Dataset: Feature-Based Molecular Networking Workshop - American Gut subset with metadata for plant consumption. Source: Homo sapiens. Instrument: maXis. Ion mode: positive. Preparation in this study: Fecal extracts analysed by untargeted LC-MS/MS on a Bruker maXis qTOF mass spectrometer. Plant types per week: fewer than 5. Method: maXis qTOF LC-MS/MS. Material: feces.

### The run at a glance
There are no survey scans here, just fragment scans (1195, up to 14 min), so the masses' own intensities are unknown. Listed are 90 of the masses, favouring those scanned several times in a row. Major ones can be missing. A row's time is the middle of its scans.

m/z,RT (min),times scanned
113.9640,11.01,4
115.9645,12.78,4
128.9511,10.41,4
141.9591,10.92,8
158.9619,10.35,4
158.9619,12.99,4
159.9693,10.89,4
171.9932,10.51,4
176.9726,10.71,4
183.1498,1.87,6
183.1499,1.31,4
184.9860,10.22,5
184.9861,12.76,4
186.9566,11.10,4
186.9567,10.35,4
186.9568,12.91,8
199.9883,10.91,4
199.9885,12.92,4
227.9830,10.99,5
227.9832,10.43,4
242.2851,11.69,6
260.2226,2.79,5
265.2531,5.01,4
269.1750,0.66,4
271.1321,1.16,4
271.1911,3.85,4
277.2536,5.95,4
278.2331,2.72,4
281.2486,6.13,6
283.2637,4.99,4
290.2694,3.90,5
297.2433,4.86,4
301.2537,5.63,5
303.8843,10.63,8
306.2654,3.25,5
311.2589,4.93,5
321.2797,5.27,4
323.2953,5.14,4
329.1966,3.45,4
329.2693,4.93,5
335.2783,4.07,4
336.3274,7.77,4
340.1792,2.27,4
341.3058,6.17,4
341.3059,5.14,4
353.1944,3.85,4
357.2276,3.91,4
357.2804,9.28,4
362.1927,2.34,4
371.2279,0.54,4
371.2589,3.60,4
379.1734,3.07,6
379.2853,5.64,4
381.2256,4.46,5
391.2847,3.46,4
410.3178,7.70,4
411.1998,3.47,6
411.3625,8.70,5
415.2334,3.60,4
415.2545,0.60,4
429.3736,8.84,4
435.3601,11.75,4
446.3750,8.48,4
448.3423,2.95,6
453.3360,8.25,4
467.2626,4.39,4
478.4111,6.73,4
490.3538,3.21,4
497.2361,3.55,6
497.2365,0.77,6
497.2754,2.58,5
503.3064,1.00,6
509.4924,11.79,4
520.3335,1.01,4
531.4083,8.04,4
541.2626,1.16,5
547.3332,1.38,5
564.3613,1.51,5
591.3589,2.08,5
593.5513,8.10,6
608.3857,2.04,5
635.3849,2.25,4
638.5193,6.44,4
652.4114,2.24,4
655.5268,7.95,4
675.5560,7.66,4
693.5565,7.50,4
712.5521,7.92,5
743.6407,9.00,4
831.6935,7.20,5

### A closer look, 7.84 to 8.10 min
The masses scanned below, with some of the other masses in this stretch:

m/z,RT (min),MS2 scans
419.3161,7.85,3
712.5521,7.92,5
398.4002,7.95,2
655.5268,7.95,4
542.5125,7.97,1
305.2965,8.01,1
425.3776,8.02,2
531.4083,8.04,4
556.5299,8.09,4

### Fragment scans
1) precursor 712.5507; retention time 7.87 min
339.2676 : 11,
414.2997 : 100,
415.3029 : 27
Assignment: Ion C44H74NO6+, likely [M+H]+ of C44H73NO6; structure open. Likely class: Steroids and steroid derivatives.
Possible structures for C44H73NO6 [M+H]+ (probability): 0.48 CCCCCC=CCC=CCCCCCCCC(=O)OC1CCC2(C)C(CCC3C2CC(O)C2(C)C(C(C)CCC(=O)NCC(=O)O)CCC32)C1 | 0.52 something else

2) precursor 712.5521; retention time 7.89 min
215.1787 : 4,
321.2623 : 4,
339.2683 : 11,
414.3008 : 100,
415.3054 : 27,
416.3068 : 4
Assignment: Ion C44H74NO6+, likely [M+H]+ of C44H73NO6; structure open. Likely class: Steroids and steroid derivatives.
Possible structures for C44H73NO6 [M+H]+ (probability): 0.48 CCCCCC=CCC=CCCCCCCCC(=O)OC1CCC2(C)C(CCC3C2CC(O)C2(C)C(C(C)CCC(=O)NCC(=O)O)CCC32)C1 | 0.52 something else

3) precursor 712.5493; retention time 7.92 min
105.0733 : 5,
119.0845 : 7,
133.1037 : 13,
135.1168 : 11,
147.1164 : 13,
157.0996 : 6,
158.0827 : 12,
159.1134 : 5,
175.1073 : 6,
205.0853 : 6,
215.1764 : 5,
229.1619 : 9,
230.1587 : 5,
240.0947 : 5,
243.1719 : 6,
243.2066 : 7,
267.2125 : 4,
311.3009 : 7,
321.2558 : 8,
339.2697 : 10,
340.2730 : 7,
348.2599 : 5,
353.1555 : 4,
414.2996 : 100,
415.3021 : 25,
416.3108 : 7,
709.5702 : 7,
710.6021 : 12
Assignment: Tentative composition C44H74NO6+.
Possible structures for C44H73NO6 [M+H]+ (probability): 0.38 CCCCCC=CCC=CCCCCCCCC(=O)OC1CCC2(C)C(CCC3C2CC(O)C2(C)C(C(C)CCC(=O)NCC(=O)O)CCC32)C1 | 0.62 something else

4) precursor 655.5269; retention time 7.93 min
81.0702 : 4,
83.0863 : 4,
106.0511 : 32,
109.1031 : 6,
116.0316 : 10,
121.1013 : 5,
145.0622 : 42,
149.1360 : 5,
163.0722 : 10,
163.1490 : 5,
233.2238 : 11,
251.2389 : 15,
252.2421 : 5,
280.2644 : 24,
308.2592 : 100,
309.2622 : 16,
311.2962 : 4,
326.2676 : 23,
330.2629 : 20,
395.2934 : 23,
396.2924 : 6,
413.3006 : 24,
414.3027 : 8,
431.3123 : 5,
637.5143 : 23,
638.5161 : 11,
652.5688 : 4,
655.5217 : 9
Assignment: Ion C37H71N2O7+, likely [M+H]+ of C37H70N2O7; structure open. Likely class: Carboxylic acids and derivatives.
Possible structures for C37H70N2O7 [M+H]+ (probability): 0.49 CC(C)CCCCCCCCCCCC(=O)OC(CCCCCCCCCCCC(C)C)CC(=O)NCC(=O)NC(CO)C(=O)O | 0.05 NAGlySer 15:0/17:0, CCCCCCCCCCCCCCC(=O)OC(CCCCCCCC)CCCCCCCC(=O)NCC(=O)NC(CO)C(=O)O | 0.46 something else

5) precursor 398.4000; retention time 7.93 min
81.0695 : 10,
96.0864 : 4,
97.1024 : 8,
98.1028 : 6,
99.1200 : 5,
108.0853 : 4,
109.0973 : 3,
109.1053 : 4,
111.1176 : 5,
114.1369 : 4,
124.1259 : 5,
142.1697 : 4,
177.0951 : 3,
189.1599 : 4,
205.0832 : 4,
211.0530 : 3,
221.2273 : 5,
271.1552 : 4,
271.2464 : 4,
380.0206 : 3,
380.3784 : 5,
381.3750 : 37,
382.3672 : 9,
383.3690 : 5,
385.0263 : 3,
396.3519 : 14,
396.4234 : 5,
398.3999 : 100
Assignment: Mass differences fit NH3 to 381.3750. Composition C25H52NO2+; not identified further.

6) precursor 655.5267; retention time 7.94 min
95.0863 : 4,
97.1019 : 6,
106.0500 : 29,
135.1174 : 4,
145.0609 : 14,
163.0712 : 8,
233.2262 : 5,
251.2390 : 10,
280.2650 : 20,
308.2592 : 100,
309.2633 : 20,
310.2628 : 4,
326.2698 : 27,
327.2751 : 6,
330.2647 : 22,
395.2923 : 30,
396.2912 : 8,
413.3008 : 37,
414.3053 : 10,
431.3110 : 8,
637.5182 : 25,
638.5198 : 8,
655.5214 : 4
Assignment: Mass differences fit H2O to 637.5182. Ion C37H71N2O7+, likely [M+H]+ of C37H70N2O7; structure open. Likely class: Carboxylic acids and derivatives.

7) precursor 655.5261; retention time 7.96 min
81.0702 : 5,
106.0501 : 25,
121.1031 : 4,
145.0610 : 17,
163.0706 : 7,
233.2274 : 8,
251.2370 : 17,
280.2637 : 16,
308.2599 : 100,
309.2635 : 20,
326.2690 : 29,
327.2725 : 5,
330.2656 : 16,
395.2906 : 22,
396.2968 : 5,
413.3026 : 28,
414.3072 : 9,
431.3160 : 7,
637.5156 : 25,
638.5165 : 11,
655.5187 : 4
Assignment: Mass differences fit H2O to 637.5156. Ion C37H71N2O7+, likely [M+H]+ of C37H70N2O7; structure open. Likely class: Carboxylic acids and derivatives.

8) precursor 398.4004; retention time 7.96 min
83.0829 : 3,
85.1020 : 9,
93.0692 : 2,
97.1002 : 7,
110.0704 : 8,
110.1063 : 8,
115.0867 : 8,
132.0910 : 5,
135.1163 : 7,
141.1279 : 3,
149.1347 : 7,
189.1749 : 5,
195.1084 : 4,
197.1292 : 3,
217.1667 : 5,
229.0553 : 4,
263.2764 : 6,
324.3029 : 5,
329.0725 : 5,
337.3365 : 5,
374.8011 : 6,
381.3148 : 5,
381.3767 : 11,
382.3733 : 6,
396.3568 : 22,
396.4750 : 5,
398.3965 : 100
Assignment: By mass alone: 115.0867 C5H11N2O+, 85.1020 C6H13+.

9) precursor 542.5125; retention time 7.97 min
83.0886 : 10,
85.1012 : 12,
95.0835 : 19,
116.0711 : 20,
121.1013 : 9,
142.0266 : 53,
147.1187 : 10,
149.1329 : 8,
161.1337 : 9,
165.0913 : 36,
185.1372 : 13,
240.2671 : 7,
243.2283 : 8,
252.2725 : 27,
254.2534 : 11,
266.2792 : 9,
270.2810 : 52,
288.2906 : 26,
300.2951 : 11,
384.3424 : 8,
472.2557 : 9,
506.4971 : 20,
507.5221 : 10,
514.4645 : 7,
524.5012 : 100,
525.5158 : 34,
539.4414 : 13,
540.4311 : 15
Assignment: Mass differences fit H2O to 524.5012. By mass alone: 161.1337 C12H17+, 149.1329 C11H17+, 121.1013 C9H13+, 116.0711 C5H10NO2+, 85.1012 C6H13+.

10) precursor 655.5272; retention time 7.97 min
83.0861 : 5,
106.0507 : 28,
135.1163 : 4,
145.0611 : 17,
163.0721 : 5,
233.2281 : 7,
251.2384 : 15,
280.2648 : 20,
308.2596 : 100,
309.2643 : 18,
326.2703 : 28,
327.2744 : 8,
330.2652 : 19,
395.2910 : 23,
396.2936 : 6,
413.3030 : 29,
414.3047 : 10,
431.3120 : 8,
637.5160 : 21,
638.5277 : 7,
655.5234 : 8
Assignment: Ion C37H71N2O7+, likely [M+H]+ of C37H70N2O7; structure open. Likely class: Carboxylic acids and derivatives.
Possible structures for C37H70N2O7 [M+H]+ (probability): 0.49 CC(C)CCCCCCCCCCCC(=O)OC(CCCCCCCCCCCC(C)C)CC(=O)NCC(=O)NC(CO)C(=O)O | 0.05 NAGlySer 15:0/17:0, CCCCCCCCCCCCCCC(=O)OC(CCCCCCCC)CCCCCCCC(=O)NCC(=O)NC(CO)C(=O)O | 0.46 something else

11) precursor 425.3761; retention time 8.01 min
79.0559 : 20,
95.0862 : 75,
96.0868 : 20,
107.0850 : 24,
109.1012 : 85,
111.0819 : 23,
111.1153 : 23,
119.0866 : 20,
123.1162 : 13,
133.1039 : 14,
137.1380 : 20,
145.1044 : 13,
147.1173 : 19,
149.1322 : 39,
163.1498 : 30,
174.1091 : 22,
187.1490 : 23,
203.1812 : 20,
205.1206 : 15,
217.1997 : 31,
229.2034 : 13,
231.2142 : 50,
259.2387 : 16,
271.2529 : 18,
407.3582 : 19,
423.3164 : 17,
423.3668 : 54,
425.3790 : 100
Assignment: Tentative composition C30H49O+.

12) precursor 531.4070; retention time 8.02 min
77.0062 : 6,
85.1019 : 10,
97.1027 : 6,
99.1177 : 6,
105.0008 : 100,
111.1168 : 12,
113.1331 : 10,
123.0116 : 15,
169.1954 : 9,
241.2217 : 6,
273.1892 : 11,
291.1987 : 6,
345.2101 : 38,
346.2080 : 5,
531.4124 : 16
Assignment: C30H58O5S, [M+H]+, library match (level 2). SMILES CCCCCCCCCCCCOC(=O)CCSCCC(=O)OCCCCCCC(O)CCCCC The spectrum does not place double bonds or branches. Compound class: Organic acids and derivatives > Carboxylic acids and derivatives.

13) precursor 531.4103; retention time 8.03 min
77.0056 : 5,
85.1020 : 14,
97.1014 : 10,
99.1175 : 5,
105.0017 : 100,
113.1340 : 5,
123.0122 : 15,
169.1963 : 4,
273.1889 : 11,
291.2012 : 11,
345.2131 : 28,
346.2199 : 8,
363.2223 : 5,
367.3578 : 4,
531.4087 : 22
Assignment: C30H58O5S, [M+H]+: CCCCCCCCCCCCOC(=O)CCSCCC(=O)OCCCCCCC(O)CCCCC or an isomer (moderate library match). Chain isomers are possible. (Organic acids and derivatives / Carboxylic acids and derivatives)

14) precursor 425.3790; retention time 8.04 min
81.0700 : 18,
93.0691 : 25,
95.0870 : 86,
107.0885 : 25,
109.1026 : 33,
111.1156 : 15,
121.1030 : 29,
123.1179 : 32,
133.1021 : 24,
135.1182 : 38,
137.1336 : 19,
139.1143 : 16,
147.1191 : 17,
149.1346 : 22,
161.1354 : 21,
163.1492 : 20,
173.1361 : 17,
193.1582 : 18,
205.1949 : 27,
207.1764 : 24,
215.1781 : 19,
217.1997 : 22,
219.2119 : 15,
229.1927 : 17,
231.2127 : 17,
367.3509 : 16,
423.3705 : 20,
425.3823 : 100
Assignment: Composition C30H49O+; not identified further.

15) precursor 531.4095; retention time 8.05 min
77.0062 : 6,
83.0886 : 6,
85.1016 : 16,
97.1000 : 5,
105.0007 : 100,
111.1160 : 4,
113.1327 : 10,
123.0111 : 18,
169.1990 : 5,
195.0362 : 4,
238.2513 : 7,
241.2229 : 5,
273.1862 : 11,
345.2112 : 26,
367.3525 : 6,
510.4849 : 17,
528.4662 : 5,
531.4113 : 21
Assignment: C30H58O5S, [M+H]+: C(CCCCCC)CCCCCOC(=O)CCSCCC(=O)OCCCCCCC(O)CCCCC or an isomer (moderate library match). Branching and double-bond position are not determined by this spectrum. Compound class: Organic acids and derivatives / Carboxylic acids and derivatives.

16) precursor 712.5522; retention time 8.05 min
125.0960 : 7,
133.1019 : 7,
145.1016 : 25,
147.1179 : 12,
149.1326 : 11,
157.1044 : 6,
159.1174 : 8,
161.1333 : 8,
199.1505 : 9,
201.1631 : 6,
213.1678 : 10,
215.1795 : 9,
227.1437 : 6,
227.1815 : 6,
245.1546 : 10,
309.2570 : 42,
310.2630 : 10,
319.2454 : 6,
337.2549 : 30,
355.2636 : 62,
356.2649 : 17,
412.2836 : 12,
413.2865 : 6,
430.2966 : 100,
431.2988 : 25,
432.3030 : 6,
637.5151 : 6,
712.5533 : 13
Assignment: Ion C44H74NO6+, likely [M+H]+ of C44H73NO6; structure open. Likely class: Steroids and steroid derivatives.
Possible structures for C44H73NO6 [M+H]+ (probability): 0.16 CCCCCCCCC=CCCCCCCCC(=O)OC1CCC2(C)C(CCC3C2CC(=O)C2(C)C(C(C)CCC(=O)NCC(=O)O)CCC32)C1 (in silico) | 0.84 something else

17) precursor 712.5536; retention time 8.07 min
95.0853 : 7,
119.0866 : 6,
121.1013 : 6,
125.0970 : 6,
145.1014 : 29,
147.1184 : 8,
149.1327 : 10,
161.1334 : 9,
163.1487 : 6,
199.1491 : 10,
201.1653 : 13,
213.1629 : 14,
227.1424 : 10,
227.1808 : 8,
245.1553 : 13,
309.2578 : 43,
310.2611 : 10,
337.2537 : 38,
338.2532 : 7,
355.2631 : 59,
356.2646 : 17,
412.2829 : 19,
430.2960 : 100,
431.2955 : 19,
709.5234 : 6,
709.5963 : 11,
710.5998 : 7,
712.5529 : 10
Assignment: Ion C44H74NO6+, likely [M+H]+ of C44H73NO6; structure open. Likely class: Steroids and steroid derivatives.
Possible structures for C44H73NO6 [M+H]+ (probability): 0.16 CCCCCCCCC=CCCCCCCCC(=O)OC1CCC2(C)C(CCC3C2CC(=O)C2(C)C(C(C)CCC(=O)NCC(=O)O)CCC32)C1 (in silico) | 0.84 something else

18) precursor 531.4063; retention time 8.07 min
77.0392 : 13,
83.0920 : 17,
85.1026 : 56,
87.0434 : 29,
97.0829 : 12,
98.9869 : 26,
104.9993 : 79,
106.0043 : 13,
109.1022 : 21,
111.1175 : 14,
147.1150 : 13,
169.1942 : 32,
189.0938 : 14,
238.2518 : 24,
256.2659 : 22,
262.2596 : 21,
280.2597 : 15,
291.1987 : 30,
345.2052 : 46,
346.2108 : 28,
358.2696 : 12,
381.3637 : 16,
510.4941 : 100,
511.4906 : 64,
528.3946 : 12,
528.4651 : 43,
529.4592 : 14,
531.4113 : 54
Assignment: By mass alone: 111.1175 C8H15+, 109.1022 C8H13+, 87.0434 C4H7O2+, 85.1026 C6H13+, 77.0392 C6H5+.

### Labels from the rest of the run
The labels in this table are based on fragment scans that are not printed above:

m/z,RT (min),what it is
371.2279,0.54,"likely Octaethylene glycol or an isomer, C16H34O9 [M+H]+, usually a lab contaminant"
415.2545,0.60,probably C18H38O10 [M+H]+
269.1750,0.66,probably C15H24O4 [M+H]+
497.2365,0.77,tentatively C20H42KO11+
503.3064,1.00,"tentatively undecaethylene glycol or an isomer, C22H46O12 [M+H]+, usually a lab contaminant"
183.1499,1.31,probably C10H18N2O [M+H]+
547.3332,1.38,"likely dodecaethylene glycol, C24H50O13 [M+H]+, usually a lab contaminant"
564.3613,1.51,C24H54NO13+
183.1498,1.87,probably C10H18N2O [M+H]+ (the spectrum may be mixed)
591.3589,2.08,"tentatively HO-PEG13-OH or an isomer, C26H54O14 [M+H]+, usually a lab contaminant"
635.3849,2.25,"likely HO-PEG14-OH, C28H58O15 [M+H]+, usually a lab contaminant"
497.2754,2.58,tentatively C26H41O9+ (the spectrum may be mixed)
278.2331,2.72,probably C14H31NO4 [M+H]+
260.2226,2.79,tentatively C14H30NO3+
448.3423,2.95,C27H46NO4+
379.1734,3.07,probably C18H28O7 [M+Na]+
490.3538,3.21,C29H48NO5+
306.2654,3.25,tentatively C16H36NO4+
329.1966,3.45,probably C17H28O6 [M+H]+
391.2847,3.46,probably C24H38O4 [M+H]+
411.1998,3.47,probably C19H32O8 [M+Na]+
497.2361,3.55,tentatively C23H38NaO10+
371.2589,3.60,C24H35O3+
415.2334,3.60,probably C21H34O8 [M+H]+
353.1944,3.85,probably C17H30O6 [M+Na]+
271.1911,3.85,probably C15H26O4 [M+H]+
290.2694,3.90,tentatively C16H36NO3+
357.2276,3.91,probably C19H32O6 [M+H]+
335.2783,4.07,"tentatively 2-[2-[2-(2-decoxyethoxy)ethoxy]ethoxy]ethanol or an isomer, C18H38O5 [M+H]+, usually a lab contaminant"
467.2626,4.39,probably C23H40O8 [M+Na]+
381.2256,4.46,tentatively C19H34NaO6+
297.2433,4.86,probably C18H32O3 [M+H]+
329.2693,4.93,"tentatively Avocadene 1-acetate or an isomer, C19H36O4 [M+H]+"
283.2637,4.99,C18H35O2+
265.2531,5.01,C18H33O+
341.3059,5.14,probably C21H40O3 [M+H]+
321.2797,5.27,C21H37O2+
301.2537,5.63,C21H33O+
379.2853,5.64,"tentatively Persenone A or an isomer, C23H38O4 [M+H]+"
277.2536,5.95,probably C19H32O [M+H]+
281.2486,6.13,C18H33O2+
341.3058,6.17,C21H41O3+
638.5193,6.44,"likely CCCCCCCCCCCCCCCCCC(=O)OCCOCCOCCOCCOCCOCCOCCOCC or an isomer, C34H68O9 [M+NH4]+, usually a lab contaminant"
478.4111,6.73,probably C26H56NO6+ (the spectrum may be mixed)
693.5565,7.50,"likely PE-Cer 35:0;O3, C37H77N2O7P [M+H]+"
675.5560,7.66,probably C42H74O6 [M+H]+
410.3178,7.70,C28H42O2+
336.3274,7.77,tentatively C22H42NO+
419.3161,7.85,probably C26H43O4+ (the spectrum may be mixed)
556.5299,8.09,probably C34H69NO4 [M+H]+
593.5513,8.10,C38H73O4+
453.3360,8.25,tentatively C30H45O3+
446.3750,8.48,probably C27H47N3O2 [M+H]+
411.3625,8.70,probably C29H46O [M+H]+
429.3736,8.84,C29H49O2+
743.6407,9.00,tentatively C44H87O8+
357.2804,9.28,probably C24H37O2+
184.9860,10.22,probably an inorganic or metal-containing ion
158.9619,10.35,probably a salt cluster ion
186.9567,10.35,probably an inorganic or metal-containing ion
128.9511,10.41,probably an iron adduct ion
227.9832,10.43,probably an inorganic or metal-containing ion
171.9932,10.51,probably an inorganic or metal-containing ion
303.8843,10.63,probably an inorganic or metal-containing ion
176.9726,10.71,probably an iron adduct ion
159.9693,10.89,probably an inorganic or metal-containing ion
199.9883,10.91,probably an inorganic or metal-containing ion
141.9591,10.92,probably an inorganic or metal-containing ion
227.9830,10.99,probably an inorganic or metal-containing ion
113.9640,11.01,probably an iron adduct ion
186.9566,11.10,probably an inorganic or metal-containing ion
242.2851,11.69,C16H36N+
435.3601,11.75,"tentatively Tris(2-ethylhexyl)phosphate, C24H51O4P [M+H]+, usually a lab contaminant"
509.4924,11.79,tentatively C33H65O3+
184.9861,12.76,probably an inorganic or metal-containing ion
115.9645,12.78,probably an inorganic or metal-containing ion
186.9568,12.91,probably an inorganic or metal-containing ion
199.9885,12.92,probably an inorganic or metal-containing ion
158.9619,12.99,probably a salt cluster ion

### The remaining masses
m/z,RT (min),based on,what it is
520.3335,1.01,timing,"probably [M+NH4]+ of the molecule that gives 503.3064 (tentatively undecaethylene glycol or an isomer), usually a lab contaminant"
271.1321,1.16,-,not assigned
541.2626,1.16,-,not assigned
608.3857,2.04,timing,"probably [M+NH4]+ of the molecule that gives 591.3589 (tentatively HO-PEG13-OH or an isomer), usually a lab contaminant"
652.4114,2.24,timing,"probably [M+NH4]+ of the molecule that gives 635.3849 (likely HO-PEG14-OH), usually a lab contaminant"
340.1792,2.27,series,"probably an ethoxylated polymer, in a series 44.026 Da apart in neutral mass"
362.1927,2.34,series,"probably an ethoxylated polymer, in a series 44.026 Da apart in neutral mass"
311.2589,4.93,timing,probably [M+H-H2O]+ of the molecule that gives 329.2693 (tentatively Avocadene 1-acetate or an isomer)
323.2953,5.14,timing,probably [M+H-H2O]+ of the molecule that gives 341.3059 (C21H40O3)
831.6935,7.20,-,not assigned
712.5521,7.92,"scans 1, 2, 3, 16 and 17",probably C44H73NO6 [M+H]+
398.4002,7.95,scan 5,probably C25H52NO2+
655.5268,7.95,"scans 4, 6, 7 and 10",probably C37H70N2O7 [M+H]+
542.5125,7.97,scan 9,not assigned
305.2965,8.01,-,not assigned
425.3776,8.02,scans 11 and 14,tentatively C30H49O+
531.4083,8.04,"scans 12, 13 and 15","putatively CCCCCCCCCCCCOC(=O)CCSCCC(=O)OCCCCCCC(O)CCCCC or an isomer, C30H58O5S [M+H]+, usually a lab contaminant"

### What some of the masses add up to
- At 1.00 min, 2 masses probably come from one molecule, tentatively undecaethylene glycol or an isomer (C22H46O12), usually a lab contaminant: 503.3064 [M+H]+ and 520.3335 [M+NH4]+.
- At 2.08 min, 2 masses probably come from one molecule, tentatively HO-PEG13-OH or an isomer (C26H54O14), usually a lab contaminant: 591.3589 [M+H]+ and 608.3857 [M+NH4]+.
- At 2.25 min, 2 masses probably come from one molecule, likely HO-PEG14-OH (C28H58O15), usually a lab contaminant: 635.3849 [M+H]+ and 652.4114 [M+NH4]+.
- At 4.93 min, 2 masses probably come from one molecule, tentatively Avocadene 1-acetate or an isomer (C19H36O4): 329.2693 [M+H]+ and 311.2589 [M+H-H2O]+.
- At 5.14 min, 2 masses probably come from one molecule, C21H40O3: 341.3059 [M+H]+ and 323.2953 [M+H-H2O]+.